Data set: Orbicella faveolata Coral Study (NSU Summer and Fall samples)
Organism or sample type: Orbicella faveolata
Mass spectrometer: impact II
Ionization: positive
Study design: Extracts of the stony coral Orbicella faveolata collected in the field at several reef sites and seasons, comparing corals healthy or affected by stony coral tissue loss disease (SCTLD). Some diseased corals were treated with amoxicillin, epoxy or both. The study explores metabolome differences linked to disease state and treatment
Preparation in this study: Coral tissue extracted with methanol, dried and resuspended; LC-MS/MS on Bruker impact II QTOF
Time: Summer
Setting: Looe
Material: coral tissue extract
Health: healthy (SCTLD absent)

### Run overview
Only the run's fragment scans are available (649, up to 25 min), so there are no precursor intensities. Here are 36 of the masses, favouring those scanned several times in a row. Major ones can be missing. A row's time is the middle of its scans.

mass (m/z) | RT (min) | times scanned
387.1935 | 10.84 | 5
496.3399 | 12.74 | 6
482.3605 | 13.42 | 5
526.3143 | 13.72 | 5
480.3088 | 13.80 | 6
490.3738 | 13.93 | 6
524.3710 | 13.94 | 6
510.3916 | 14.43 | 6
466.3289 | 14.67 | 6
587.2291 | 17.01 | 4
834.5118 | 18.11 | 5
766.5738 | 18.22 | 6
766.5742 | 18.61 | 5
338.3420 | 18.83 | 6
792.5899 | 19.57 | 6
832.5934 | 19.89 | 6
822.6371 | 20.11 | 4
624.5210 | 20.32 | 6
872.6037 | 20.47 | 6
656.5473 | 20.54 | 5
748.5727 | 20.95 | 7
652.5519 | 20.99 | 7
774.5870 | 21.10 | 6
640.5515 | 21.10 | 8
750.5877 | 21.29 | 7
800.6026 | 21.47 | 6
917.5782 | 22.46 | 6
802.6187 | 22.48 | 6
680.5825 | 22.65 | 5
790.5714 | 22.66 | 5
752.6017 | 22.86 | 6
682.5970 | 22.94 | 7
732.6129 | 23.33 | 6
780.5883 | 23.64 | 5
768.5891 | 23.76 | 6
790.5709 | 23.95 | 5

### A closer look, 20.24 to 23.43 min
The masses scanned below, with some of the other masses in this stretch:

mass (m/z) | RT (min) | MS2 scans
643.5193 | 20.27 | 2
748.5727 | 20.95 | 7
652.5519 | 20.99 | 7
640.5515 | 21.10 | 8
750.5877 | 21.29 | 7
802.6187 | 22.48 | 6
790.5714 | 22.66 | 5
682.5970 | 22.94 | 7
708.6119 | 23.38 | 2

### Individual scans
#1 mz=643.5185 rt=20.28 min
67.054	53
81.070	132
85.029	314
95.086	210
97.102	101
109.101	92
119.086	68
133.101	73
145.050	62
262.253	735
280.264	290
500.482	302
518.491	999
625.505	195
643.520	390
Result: Likely formula C36H71N2O5P ([M+H]+, ion C36H72N2O5P+). (p = 0.72).
Peaks:
- 67.054 C5H7+
- 81.070 C6H9+
- 85.029 C4H5O2+
- 95.086 C7H11+
- 97.102 C7H13+
- 109.101 C8H13+
- 119.086 C9H11+
- 133.101 C10H13+
- 262.253 C18H32N+
- 280.264 C18H34NO+
- 500.482 C34H62NO+
- 518.491 C34H64NO2+
- 625.505 C36H70N2O4P+ (H2O lost)
- 643.520 precursor
Structure candidates for C36H71N2O5P [M+H]+, most likely first:
- CCCCCCCCCC=CCCC=CC(O)C(COP(=O)(O)CCN)NC(=O)CCCCCCCCCCCCCCC, p=57%
- not listed, p=43%

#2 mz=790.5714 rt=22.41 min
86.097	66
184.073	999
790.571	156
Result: Tentative composition C46H81NO7P+. This scan alone may not settle the call. (p = 0.75).
Peaks:
- 86.097 C5H12N+
- 790.571 precursor

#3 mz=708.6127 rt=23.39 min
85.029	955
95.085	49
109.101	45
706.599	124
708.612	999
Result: Tentative composition C43H82NO6+. This scan alone may not settle the call. (p = 0.71).
Peaks:
- 85.029 C4H5O2+
- 95.085 C7H11+
- 109.101 C8H13+
- 708.612 precursor

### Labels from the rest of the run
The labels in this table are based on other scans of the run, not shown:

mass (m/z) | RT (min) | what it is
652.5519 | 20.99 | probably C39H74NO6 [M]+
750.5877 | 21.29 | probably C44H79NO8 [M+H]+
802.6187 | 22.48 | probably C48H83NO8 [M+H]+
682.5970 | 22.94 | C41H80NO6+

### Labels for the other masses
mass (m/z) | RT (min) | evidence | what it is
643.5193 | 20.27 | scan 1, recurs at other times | probably C36H71N2O5P [M+H]+ (perhaps background, or a peak's tail)
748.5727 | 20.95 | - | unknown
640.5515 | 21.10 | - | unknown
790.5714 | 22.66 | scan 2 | tentatively C46H81NO7P+
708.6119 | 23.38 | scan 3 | tentatively C43H82NO6+